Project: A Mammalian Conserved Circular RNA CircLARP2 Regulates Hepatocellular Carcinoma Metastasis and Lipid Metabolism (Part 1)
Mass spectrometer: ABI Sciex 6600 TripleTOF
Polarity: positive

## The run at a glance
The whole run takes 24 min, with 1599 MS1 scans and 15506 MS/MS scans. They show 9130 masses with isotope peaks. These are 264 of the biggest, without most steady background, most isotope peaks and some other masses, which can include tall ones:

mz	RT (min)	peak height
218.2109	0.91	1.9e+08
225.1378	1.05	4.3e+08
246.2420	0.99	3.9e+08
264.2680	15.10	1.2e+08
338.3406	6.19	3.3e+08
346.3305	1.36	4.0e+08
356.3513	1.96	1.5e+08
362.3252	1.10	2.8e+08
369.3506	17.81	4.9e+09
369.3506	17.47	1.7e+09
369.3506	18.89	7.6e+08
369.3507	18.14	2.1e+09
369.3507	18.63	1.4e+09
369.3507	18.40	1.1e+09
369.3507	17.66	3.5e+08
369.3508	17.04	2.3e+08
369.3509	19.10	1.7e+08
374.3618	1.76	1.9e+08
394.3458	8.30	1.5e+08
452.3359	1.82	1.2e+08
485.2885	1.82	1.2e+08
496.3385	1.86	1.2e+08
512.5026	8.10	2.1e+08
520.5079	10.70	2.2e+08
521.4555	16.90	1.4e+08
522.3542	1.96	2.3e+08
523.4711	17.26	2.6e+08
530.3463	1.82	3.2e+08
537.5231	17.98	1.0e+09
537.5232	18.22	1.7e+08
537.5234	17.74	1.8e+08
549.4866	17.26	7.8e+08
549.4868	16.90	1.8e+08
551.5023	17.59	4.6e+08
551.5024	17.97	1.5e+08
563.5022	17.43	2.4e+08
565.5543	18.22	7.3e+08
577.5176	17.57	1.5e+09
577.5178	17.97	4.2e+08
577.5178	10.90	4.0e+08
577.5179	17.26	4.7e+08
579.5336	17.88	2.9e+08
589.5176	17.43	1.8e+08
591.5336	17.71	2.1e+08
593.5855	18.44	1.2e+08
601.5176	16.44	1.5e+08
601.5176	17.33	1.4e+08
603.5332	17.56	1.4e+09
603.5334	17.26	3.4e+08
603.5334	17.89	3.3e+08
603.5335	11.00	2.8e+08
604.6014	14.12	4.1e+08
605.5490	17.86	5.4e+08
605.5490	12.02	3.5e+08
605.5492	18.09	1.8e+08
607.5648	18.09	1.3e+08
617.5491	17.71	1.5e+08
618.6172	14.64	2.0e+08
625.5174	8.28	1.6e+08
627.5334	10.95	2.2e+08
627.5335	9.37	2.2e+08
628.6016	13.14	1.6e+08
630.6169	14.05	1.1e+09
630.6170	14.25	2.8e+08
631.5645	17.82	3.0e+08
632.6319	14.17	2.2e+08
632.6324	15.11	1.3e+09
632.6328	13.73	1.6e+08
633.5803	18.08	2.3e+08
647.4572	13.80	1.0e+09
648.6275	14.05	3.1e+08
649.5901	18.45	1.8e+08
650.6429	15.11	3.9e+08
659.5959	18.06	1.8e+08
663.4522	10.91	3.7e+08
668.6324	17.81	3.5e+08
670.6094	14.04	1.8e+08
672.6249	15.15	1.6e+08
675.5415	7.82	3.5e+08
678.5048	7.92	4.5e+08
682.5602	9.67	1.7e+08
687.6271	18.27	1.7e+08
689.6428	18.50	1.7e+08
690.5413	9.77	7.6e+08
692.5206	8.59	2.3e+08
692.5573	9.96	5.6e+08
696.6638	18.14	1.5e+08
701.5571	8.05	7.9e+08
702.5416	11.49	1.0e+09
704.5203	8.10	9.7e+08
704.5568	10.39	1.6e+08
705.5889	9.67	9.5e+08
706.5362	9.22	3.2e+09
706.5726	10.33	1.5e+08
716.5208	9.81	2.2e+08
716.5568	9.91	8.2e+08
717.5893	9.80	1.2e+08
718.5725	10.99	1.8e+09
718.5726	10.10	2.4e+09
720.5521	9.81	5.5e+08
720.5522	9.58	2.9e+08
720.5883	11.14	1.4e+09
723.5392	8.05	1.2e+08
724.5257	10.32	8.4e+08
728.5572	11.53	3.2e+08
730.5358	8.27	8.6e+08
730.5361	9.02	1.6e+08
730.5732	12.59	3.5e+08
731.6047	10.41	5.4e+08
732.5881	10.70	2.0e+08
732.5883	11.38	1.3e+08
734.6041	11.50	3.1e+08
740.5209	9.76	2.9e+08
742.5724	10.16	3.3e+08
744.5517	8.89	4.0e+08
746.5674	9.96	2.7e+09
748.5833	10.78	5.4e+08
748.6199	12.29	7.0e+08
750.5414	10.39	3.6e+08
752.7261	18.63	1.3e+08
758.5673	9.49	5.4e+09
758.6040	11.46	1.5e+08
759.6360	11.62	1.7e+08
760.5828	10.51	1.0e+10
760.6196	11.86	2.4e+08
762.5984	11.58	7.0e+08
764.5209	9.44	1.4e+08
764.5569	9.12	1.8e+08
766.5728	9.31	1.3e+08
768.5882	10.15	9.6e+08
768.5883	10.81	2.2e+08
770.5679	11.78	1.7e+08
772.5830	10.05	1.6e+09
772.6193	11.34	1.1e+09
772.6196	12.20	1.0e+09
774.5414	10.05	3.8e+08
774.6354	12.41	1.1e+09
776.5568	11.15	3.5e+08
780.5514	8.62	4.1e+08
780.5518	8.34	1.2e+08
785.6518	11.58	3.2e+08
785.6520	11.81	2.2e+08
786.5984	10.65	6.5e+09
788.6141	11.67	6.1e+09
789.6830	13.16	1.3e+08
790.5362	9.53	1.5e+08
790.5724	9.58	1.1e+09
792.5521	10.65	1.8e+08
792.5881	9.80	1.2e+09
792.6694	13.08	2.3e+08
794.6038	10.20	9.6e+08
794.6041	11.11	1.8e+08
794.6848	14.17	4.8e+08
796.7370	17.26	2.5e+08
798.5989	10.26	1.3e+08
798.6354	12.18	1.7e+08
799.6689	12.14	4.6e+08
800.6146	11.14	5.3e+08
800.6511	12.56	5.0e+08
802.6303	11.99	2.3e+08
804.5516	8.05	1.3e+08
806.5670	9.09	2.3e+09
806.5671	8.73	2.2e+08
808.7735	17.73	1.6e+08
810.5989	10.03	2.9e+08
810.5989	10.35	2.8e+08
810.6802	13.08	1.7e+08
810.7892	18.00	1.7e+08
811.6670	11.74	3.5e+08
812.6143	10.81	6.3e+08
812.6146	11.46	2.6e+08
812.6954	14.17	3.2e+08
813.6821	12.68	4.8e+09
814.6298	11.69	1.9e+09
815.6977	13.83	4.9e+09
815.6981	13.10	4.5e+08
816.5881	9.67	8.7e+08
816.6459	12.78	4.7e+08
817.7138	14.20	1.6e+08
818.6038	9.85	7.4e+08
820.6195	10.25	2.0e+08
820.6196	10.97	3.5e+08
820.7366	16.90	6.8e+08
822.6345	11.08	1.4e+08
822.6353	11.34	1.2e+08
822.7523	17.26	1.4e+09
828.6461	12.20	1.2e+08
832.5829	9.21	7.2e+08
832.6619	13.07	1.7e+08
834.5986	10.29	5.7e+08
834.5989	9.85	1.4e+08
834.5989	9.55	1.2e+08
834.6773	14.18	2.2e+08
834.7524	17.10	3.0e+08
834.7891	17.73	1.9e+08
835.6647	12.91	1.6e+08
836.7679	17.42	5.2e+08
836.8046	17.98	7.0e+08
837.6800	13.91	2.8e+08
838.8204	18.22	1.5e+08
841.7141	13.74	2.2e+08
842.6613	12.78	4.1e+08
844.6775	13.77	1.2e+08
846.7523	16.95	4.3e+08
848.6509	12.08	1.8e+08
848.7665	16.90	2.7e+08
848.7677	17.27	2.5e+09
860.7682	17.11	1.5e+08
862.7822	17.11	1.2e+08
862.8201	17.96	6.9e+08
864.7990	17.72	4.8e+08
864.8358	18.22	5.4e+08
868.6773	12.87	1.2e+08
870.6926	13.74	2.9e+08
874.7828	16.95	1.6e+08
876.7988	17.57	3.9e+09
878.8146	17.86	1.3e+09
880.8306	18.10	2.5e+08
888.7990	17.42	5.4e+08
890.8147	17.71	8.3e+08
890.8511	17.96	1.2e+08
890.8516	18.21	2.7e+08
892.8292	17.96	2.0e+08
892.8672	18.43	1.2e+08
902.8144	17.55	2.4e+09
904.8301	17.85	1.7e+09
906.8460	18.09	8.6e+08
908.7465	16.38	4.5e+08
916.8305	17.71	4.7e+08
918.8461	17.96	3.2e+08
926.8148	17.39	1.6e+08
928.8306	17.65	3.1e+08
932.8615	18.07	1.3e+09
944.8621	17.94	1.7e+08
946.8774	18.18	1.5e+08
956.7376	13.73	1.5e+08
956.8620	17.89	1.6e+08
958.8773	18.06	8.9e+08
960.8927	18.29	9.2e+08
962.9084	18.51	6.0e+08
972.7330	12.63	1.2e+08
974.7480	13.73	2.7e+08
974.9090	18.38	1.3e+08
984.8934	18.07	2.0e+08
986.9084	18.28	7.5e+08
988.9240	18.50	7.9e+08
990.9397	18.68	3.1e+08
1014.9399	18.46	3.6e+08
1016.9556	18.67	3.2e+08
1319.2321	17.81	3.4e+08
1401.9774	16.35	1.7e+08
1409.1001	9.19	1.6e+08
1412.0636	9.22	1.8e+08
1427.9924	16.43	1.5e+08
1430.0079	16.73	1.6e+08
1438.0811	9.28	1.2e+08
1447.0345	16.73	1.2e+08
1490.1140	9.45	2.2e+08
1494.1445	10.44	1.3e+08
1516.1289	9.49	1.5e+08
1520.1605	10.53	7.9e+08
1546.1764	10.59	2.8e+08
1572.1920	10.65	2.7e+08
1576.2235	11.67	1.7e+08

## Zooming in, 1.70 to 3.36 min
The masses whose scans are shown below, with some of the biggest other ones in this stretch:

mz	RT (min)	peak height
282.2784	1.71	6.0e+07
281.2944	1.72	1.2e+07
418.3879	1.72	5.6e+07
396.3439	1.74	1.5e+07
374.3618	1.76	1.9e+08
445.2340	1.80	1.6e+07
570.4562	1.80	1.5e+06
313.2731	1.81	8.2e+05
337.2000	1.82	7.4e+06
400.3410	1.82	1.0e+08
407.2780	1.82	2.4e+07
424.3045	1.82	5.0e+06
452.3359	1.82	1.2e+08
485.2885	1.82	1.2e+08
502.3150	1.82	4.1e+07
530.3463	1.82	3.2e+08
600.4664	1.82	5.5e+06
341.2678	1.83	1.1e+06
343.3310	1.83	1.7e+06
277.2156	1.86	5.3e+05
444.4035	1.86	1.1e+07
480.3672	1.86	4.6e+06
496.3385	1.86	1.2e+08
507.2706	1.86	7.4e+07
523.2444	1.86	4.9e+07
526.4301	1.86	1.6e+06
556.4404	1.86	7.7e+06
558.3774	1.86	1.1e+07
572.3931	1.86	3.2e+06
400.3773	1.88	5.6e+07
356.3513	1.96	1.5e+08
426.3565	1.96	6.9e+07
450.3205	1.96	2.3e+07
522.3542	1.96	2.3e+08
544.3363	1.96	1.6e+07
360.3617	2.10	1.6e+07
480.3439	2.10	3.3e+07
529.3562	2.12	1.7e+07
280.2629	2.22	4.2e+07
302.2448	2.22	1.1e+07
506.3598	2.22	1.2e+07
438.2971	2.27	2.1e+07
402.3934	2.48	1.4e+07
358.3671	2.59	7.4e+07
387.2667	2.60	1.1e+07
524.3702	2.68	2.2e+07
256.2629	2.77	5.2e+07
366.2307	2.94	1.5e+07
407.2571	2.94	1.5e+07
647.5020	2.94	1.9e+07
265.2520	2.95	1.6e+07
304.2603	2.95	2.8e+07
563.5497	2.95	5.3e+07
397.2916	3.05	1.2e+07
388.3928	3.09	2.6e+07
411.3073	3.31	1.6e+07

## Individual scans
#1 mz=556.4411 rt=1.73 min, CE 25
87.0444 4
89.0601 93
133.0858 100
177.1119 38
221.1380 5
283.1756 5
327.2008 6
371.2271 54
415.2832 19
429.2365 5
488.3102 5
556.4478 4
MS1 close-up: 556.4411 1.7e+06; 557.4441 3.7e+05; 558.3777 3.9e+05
Likely Octaethylene glycol monododecyl ether, CCCCCCCCCCCCOCCOCCOCCOCCOCCOCCOCCOCCO or a close isomer (C28H58O9, [M+NH4]+). Estimated probability 0.74. Class: Organooxygen compounds.
Peaks:
- 87.0444 C4H7O2+
- 89.0601 C4H9O2+
- 133.0858 C6H13O3+
- 177.1119 C8H17O4+
- 221.1380 C10H21O5+
- 283.1756 C12H27O7+
- 327.2008 C14H31O8+
- 371.2271 C16H35O9+ (C12H27N lost)
- 556.4478 C28H62NO9+ precursor

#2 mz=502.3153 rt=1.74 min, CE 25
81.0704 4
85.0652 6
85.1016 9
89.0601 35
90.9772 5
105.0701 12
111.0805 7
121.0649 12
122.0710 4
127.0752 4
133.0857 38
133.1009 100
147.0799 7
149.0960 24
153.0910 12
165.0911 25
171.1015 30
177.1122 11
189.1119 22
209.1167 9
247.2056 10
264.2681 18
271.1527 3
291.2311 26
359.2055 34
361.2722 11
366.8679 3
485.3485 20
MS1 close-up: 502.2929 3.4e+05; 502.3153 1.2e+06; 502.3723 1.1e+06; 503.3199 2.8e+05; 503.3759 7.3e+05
[M+NH4]+ of C29H40O6; a weak lead is CCCc1ccc(C2OC(C(O)CO)C3OC(c4ccc(CCC)cc4)OC(CCC)C3O2)cc1 or something close to it. Estimated probability 0.57. The spectrum may be mixed.
Peaks:
- 85.0652 C5H9O+
- 85.1016 C6H13+
- 105.0701 C8H9+
- 111.0805 C7H11O+
- 121.0649 C8H9O+
- 127.0752 C7H11O2+
- 133.1009 C10H13+
- 147.0799 C10H11O+
- 149.0960 C10H13O+
- 153.0910 C9H13O2+
- 165.0911 C10H13O2+
- 171.1015 C9H15O3+
- 189.1119 C9H17O4+
- 209.1167 C12H17O3+
- 247.2056 C17H27O+
- 264.2681 C18H34N+
- 291.2311 C19H31O2+
Possible structures for C29H40O6 [M+NH4]+ (probability):
- CCCc1ccc(C2OC(C(O)CO)C3OC(c4ccc(CCC)cc4)OC(CCC)C3O2)cc1 (23%)
- something else (77%)

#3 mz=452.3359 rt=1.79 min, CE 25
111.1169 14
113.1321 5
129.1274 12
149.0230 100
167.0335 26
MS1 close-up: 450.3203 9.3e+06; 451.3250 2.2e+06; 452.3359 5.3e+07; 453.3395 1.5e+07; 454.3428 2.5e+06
Likely formula C26H42O5 ([M+NH4]+, ion C26H46NO5+). Estimated probability 0.97. Class: Benzene and substituted derivatives.
Peaks:
- 111.1169 C8H15+
- 113.1321 C8H17+
- 129.1274 C8H17O+
- 149.0230 C8H5O3+
- 167.0335 C8H7O4+

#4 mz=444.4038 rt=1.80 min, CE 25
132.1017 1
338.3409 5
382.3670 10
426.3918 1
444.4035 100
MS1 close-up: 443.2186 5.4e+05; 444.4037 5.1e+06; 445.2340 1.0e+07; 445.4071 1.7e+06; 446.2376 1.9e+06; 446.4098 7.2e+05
The ion is C26H54NO4+. Estimated probability 0.99.
Peaks:
- 132.1017 C6H14NO2+
- 338.3409 C22H44NO+ (C4H10O3 lost)
- 382.3670 C24H48NO2+ (C2H6O2 lost)
- 444.4035 C26H54NO4+ precursor
Possible structures for C26H53NO4 [M+H]+ (probability):
- CCCCCCCCC=CCCCCCCCCN(CCOCCO)CCOCCO (17%)
- something else (83%)

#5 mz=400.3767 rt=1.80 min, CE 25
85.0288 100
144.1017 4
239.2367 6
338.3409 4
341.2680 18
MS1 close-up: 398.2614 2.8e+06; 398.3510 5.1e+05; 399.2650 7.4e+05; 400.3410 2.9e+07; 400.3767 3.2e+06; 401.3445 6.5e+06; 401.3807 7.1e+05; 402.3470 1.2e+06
Ion formula probably C24H50NO3+. A better scan would help confirm this. Estimated probability 0.89. The spectrum may be mixed.
Peaks:
- 85.0288 C4H5O2+
- 239.2367 C16H31O+ (C8H19NO2 lost)
- 338.3409 C22H44NO+ (C2H6O2 lost)

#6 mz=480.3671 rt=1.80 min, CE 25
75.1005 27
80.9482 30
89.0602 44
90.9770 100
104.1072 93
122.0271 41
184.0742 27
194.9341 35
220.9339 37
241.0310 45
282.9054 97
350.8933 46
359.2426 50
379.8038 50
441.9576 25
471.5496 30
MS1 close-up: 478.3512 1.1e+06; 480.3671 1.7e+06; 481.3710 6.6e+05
Ion formula probably C28H50NO5+. A better scan would help confirm this. Some main peaks are unassigned, so the spectrum may be mixed.

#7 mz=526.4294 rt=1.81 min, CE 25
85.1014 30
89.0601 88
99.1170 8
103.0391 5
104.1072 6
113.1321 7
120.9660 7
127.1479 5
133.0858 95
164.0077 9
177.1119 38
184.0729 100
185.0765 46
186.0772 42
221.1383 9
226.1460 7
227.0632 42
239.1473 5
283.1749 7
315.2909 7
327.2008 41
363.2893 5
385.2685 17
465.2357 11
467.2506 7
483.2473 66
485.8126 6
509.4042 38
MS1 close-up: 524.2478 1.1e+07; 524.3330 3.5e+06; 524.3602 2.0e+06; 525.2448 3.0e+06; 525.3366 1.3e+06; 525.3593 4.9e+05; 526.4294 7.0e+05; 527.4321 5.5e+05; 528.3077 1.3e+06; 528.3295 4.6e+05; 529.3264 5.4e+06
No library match. No confident formula. Precursor loses NH3 to 509.4042. Fragments with one fitting formula: 133.0858 C6H13O3+, 113.1321 C8H17+, 104.1072 C5H14NO+, 103.0391 C4H7O3+, 99.1170 C7H15+, 89.0601 C4H9O2+, 85.1014 C6H13+. Commonly read as 133.0858 (polyethylene glycol unit), 89.0601 (polyethylene glycol unit), though other structures fit.

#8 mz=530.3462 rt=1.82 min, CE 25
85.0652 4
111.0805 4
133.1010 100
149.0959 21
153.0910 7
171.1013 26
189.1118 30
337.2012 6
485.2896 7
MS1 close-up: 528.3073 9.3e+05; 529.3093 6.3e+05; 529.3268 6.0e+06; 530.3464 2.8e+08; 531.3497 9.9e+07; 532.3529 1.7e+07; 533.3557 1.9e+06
The ion is C31H48NO6+. Estimated probability 0.97. Class: Benzene and substituted derivatives.
Peaks:
- 111.0805 C7H11O+
- 133.1010 C10H13+
- 149.0959 C10H13O+
- 153.0910 C9H13O2+
- 171.1013 C9H15O3+
- 189.1118 C9H17O4+
- 337.2012 C19H29O5+ (C12H19NO lost)
- 485.2896 C29H41O6+ (C2H7N lost)

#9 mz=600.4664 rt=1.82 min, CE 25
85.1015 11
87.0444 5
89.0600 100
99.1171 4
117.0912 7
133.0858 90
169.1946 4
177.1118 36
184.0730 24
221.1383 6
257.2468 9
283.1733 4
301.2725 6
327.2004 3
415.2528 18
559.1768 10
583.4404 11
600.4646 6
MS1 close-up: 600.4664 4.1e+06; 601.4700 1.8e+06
[M+NH4]+ of C30H62O10. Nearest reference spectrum Polidocanol, CCCCCCCCCCCCOCCOCCOCCOCCOCCOCCOCCOCCOCCO; the fit is partial, so an isomer is as likely. Branching and double-bond position are not determined by this spectrum. Belongs to Organic oxygen compounds > Organooxygen compounds.
Peaks:
- 85.1015 C6H13+
- 87.0444 C4H7O2+
- 89.0600 C4H9O2+
- 99.1171 C7H15+
- 117.0912 C6H13O2+
- 133.0858 C6H13O3+
- 169.1946 C12H25+
- 177.1118 C8H17O4+
- 221.1383 C10H21O5+
- 257.2468 C16H33O2+
- 415.2528 C18H39O10+ (C12H27N lost)
- 583.4404 C30H63O10+ (NH3 lost)
- 600.4646 C30H66NO10+ precursor

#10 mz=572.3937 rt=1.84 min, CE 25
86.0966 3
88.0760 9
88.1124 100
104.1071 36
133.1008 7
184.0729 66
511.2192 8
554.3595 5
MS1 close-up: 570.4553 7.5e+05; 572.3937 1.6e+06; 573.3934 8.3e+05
Level 4: C34H54NO6+.
Peaks:
- 133.1008 C10H13+

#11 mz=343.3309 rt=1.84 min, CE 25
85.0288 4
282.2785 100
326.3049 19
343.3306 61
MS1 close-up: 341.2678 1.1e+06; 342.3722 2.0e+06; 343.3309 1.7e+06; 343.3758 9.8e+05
Likely formula C20H42N2O2 ([M+H]+, ion C20H43N2O2+). Estimated probability 0.99.
Peaks:
- 282.2785 C18H36NO+ (C2H7NO lost)
- 326.3049 C20H40NO2+ (NH3 lost)
- 343.3306 C20H43N2O2+ precursor
Possible structures for C20H42N2O2 [M+H]+ (probability):
- N-[2-(2-hydroxyethylamino)ethyl]hexadecanamide, CCCCCCCCCCCCCCCC(=O)NCCNCCO (16%)
- CCCCCCCCCCCCCCCC(=O)N(CCN)CCO (in silico) (6%)
- something else (78%)

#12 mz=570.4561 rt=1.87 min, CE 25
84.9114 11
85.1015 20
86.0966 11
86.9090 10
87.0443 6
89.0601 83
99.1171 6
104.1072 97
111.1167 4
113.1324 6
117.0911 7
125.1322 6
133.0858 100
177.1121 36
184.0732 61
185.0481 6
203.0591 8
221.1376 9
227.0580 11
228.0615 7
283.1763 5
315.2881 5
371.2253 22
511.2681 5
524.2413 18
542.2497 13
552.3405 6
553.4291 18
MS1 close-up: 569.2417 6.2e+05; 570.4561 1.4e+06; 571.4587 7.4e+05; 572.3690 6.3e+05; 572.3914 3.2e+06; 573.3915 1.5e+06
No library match. No confident formula. Fragments with one fitting formula: 133.0858 C6H13O3+, 125.1322 C9H17+, 117.0911 C6H13O2+, 113.1324 C8H17+, 104.1072 C5H14NO+, 99.1171 C7H15+, 89.0601 C4H9O2+, 87.0443 C4H7O2+, 86.0966 C5H12N+, 85.1015 C6H13+. Commonly read as 133.0858 (polyethylene glycol unit), 104.1072 (choline), 89.0601 (polyethylene glycol unit), though other structures fit.

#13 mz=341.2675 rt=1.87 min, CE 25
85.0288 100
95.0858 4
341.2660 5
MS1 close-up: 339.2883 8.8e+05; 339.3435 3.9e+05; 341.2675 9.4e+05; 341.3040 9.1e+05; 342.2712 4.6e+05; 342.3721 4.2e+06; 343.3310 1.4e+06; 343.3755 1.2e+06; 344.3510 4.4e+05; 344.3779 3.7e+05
The ion is C20H37O4+. Estimated probability 0.93.
Peaks:
- 85.0288 C4H5O2+
- 341.2660 C20H37O4+ precursor

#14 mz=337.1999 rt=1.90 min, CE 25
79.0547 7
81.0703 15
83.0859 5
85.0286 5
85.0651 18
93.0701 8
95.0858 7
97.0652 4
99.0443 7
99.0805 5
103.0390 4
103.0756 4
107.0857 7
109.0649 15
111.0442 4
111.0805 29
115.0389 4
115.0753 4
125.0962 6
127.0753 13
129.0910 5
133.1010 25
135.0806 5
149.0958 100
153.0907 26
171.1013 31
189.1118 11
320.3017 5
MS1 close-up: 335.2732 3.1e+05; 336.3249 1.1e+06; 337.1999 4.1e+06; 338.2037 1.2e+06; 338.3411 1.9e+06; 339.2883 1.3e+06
The ion is C19H29O5+. Possibly formed in the source. Estimated probability 0.99.
Peaks:
- 79.0547 C6H7+
- 81.0703 C6H9+
- 83.0859 C6H11+
- 85.0286 C4H5O2+
- 85.0651 C5H9O+
- 93.0701 C7H9+
- 95.0858 C7H11+
- 97.0652 C6H9O+
- 99.0443 C5H7O2+
- 99.0805 C6H11O+
- 107.0857 C8H11+
- 109.0649 C7H9O+
- 111.0442 C6H7O2+
- 111.0805 C7H11O+
- 115.0753 C6H11O2+
- 125.0962 C8H13O+
- 127.0753 C7H11O2+
- 129.0910 C7H13O2+
- 133.1010 C10H13+
- 135.0806 C9H11O+
- 149.0958 C10H13O+ (C9H16O4 lost)
- 153.0907 C9H13O2+ (C10H16O3 lost)
- 171.1013 C9H15O3+ (C10H14O2 lost)
- 189.1118 C9H17O4+ (C10H12O lost)

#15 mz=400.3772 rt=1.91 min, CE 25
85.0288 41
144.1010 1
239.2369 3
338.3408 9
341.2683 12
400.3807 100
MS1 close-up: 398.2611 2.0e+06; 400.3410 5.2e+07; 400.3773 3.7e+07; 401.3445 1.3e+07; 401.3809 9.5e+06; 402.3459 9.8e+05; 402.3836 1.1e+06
The ion is C24H50NO3+. Estimated probability 0.91.
Peaks:
- 85.0288 C4H5O2+
- 239.2369 C16H31O+ (C8H19NO2 lost)
- 400.3807 C24H50NO3+ precursor

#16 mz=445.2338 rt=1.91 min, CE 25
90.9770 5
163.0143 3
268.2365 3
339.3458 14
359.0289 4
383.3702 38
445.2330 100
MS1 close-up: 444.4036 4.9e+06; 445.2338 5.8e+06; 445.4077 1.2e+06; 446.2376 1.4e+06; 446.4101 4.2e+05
Ion formula probably C24H38KO5+. This ion alone may not settle the call.

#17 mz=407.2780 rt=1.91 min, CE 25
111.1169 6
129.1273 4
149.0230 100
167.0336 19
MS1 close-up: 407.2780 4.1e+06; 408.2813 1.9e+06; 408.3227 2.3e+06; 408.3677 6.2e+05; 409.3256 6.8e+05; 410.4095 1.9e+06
Elutes with scan 16, and together they fit one molecule, C24H38O5, as [M+K]+ there and [M+H]+ here. So this ion is probably C24H39O5+.
Peaks:
- 111.1169 C8H15+
- 129.1273 C8H17O+
- 149.0230 C8H5O3+
- 167.0336 C8H7O4+
Possible structures for C24H38O5 [M+H]+ (probability):
- CCCCC(CC)COC(=O)c1ccccc1C(=O)OCC(CC)CC(O)CC (5%)
- CCCCCCCCOC(=O)c1ccccc1C(=O)OCCCCCCCCO (in silico) (5%)
- something else (90%)

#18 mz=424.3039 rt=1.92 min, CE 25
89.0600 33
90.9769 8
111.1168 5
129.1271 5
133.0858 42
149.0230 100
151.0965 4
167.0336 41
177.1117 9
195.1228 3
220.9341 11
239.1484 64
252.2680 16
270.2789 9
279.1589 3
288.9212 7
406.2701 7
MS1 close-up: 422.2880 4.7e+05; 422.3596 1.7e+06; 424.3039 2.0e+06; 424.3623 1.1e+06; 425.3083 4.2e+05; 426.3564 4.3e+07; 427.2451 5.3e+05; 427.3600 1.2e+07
Comes out with scan 17, and the two masses fit one molecule, C24H38O5, as [M+H]+ there and [M+NH4]+ here. So this ion is probably C24H42NO5+.
Peaks:
- 111.1168 C8H15+
- 129.1271 C8H17O+
- 149.0230 C8H5O3+
- 167.0336 C8H7O4+
- 252.2680 C17H34N+ (C7H8O5 lost)
- 270.2789 C17H36NO+ (C7H6O4 lost)

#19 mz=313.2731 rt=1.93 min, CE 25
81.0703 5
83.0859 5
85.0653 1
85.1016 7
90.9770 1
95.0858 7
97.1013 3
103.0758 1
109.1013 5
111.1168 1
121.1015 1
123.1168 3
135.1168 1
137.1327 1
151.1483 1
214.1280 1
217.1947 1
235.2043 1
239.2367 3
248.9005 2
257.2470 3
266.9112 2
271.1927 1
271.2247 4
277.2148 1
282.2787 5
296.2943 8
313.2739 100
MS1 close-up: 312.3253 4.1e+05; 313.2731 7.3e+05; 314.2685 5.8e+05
The ion is C19H37O3+. Possibly formed in the source. Estimated probability 0.99.
Peaks:
- 81.0703 C6H9+
- 83.0859 C6H11+
- 85.0653 C5H9O+
- 85.1016 C6H13+
- 95.0858 C7H11+
- 97.1013 C7H13+
- 103.0758 C5H11O2+
- 109.1013 C8H13+
- 111.1168 C8H15+
- 121.1015 C9H13+
- 123.1168 C9H15+ (C10H22O3 lost)
- 135.1168 C10H15+
- 137.1327 C10H17+ (C9H20O3 lost)
- 151.1483 C11H19+ (C8H18O3 lost)
- 217.1947 C16H25+
- 239.2367 C16H31O+ (C3H6O2 lost)
- 257.2470 C16H33O2+ (C3H4O lost)
- 313.2739 C19H37O3+ precursor

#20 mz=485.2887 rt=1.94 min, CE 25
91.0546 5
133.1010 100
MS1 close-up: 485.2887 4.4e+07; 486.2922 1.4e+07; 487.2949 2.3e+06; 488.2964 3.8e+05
This mass peaks at the same time as that of scan 2, and the two masses fit one molecule, C29H40O6, as [M+NH4]+ there and [M+H]+ here. [M+H]+ of C29H40O6, probably CCCc1ccc(C2OC(C(O)CO)C3OC(c4ccc(CCC)cc4)OC(CCC)C3O2)cc1. Estimated probability 0.86. Class: Benzene and substituted derivatives.
Peaks:
- 91.0546 C7H7+ benzyl/tropylium
- 133.1010 C10H13+
Possible structures for C29H40O6 [M+H]+ (probability):
- CCCc1ccc(C2OC(C(O)CO)C3OC(c4ccc(CCC)cc4)OC(CCC)C3O2)cc1 (86%)
- something else (14%)

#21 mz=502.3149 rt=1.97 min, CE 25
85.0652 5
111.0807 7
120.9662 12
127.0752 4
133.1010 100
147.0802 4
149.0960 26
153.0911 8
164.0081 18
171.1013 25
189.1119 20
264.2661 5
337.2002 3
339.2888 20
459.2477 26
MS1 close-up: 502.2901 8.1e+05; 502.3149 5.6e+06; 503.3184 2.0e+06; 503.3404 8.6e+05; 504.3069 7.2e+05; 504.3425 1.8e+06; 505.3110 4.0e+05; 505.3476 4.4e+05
Comes out with scan 20, and together they fit one molecule, C29H40O6, as [M+H]+ there and [M+NH4]+ here. [M+NH4]+ of C29H40O6, probably CCCc1ccc(C2OC(C(O)CO)C3OC(c4ccc(CCC)cc4)OC(CCC)C3O2)cc1. Estimated probability 0.76. Class: Benzene and substituted derivatives.
Peaks:
- 85.0652 C5H9O+
- 111.0807 C7H11O+
- 133.1010 C10H13+
- 149.0960 C10H13O+
- 153.0911 C9H13O2+
- 171.1013 C9H15O3+
- 189.1119 C9H17O4+
- 339.2888 C21H39O3+ (C8H5NO3 lost)
Possible structures for C29H40O6 [M+NH4]+ (probability):
- CCCc1ccc(C2OC(C(O)CO)C3OC(c4ccc(CCC)cc4)OC(CCC)C3O2)cc1 (76%)
- something else (24%)

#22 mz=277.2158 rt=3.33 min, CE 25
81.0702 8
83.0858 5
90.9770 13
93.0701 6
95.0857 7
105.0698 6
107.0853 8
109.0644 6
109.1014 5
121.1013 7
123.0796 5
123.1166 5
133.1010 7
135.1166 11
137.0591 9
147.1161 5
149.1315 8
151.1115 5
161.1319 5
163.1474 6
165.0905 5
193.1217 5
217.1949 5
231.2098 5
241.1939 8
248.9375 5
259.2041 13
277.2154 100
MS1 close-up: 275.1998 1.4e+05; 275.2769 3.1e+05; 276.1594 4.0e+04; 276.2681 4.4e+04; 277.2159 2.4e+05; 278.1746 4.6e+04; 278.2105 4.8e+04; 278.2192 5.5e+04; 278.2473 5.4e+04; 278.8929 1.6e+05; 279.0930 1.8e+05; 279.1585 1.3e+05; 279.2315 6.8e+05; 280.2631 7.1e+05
The ion is C18H29O2+. Estimated probability 1.00.
Peaks:
- 81.0702 C6H9+ (C12H20O2 lost)
- 83.0858 C6H11+ (C12H18O2 lost)
- 93.0701 C7H9+ (C11H20O2 lost)
- 95.0857 C7H11+ (C11H18O2 lost)
- 105.0698 C8H9+ (C10H20O2 lost)
- 107.0853 C8H11+ (C10H18O2 lost)
- 109.0644 C7H9O+ (C11H20O lost)
- 109.1014 C8H13+ (C10H16O2 lost)
- 121.1013 C9H13+ (C9H16O2 lost)
- 123.0796 C8H11O+ (C10H18O lost)
- 123.1166 C9H15+ (C9H14O2 lost)
- 133.1010 C10H13+ (C8H16O2 lost)
- 135.1166 C10H15+ (C8H14O2 lost)
- 137.0591 C8H9O2+ (C10H20 lost)
- 147.1161 C11H15+ (C7H14O2 lost)
- 151.1115 C10H15O+ (C8H14O lost)
- 161.1319 C12H17+ (C6H12O2 lost)
- 163.1474 C12H19+ (C6H10O2 lost)
- 165.0905 C10H13O2+ (C8H16 lost)
- 193.1217 C12H17O2+ (C6H12 lost)
- 217.1949 C16H25+ (C2H4O2 lost)
- 277.2154 C18H29O2+ precursor

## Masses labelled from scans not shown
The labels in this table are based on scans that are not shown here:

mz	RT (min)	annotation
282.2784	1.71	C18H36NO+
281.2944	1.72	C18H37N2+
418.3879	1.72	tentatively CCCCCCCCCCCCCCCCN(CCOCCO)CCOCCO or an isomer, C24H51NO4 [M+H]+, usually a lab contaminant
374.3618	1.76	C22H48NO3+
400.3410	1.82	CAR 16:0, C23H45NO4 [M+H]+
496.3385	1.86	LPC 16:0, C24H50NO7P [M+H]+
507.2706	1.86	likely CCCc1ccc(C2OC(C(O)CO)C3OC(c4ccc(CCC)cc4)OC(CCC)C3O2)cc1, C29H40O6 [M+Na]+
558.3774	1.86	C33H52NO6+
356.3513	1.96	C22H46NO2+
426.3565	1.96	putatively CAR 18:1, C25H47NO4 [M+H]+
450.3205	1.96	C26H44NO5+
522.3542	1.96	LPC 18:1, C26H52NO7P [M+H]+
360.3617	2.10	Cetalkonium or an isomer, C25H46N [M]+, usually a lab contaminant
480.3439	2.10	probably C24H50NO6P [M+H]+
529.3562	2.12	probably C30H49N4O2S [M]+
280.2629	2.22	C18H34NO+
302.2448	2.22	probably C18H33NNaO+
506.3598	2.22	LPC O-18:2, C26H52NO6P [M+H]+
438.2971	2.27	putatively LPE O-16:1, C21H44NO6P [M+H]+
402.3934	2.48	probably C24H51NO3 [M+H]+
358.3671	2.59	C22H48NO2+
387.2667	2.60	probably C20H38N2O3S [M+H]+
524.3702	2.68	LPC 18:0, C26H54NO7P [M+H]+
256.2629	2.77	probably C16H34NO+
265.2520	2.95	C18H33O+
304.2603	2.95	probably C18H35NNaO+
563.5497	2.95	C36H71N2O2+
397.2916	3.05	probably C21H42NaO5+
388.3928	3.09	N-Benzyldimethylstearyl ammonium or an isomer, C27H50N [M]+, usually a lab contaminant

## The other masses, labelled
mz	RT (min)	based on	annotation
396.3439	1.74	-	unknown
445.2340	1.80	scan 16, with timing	probably [M+K]+ of the molecule that gives 407.2780 (C24H38O5)
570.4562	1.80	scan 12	unknown
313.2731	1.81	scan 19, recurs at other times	C19H37O3+ (perhaps background, or a peak's tail)
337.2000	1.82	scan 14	C19H29O5+
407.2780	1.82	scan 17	probably C24H38O5 [M+H]+
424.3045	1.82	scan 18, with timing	probably [M+NH4]+ of the molecule that gives 407.2780 (C24H38O5)
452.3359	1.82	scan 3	probably C26H42O5 [M+NH4]+
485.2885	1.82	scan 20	likely CCCc1ccc(C2OC(C(O)CO)C3OC(c4ccc(CCC)cc4)OC(CCC)C3O2)cc1, C29H40O6 [M+H]+
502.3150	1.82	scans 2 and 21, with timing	probably [M+NH4]+ of the molecule that gives 485.2885 (C29H40O6)
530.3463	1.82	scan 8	C31H48NO6+
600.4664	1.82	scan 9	tentatively Polidocanol or an isomer, C30H62O10 [M+NH4]+, usually a lab contaminant
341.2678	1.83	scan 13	C20H37O4+
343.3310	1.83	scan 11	probably C20H42N2O2 [M+H]+
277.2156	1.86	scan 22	C18H29O2+
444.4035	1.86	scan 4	C26H54NO4+
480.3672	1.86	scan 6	tentatively C28H50NO5+ (the spectrum may be mixed)
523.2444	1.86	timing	probably [M+K]+ of the molecule that gives 507.2706 (C29H40O6)
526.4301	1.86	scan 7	unknown
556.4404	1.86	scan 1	likely Octaethylene glycol monododecyl ether or an isomer, C28H58O9 [M+NH4]+, usually a lab contaminant
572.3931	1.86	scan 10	C34H54NO6+
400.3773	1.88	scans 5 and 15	tentatively C24H50NO3+ (the spectrum may be mixed)
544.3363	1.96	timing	probably [M+Na]+ of the molecule that gives 522.3542 (LPC 18:1)
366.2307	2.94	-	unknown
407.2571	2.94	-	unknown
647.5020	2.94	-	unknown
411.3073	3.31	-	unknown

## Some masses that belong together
- At 1.82 min, 2 masses probably come from one molecule, likely CCCc1ccc(C2OC(C(O)CO)C3OC(c4ccc(CCC)cc4)OC(CCC)C3O2)cc1 (C29H40O6): 485.2885 [M+H]+ and 502.3150 [M+NH4]+.
- At 1.82 min, 3 masses probably come from one molecule, C24H38O5: 407.2780 [M+H]+, 424.3045 [M+NH4]+ and 445.2340 [M+K]+.
- At 1.86 min, 2 masses probably come from one molecule, likely CCCc1ccc(C2OC(C(O)CO)C3OC(c4ccc(CCC)cc4)OC(CCC)C3O2)cc1 (C29H40O6): 507.2706 [M+Na]+ and 523.2444 [M+K]+.
- At 1.96 min, 2 masses probably come from one molecule, LPC 18:1 (C26H52NO7P): 522.3542 [M+H]+ and 544.3363 [M+Na]+.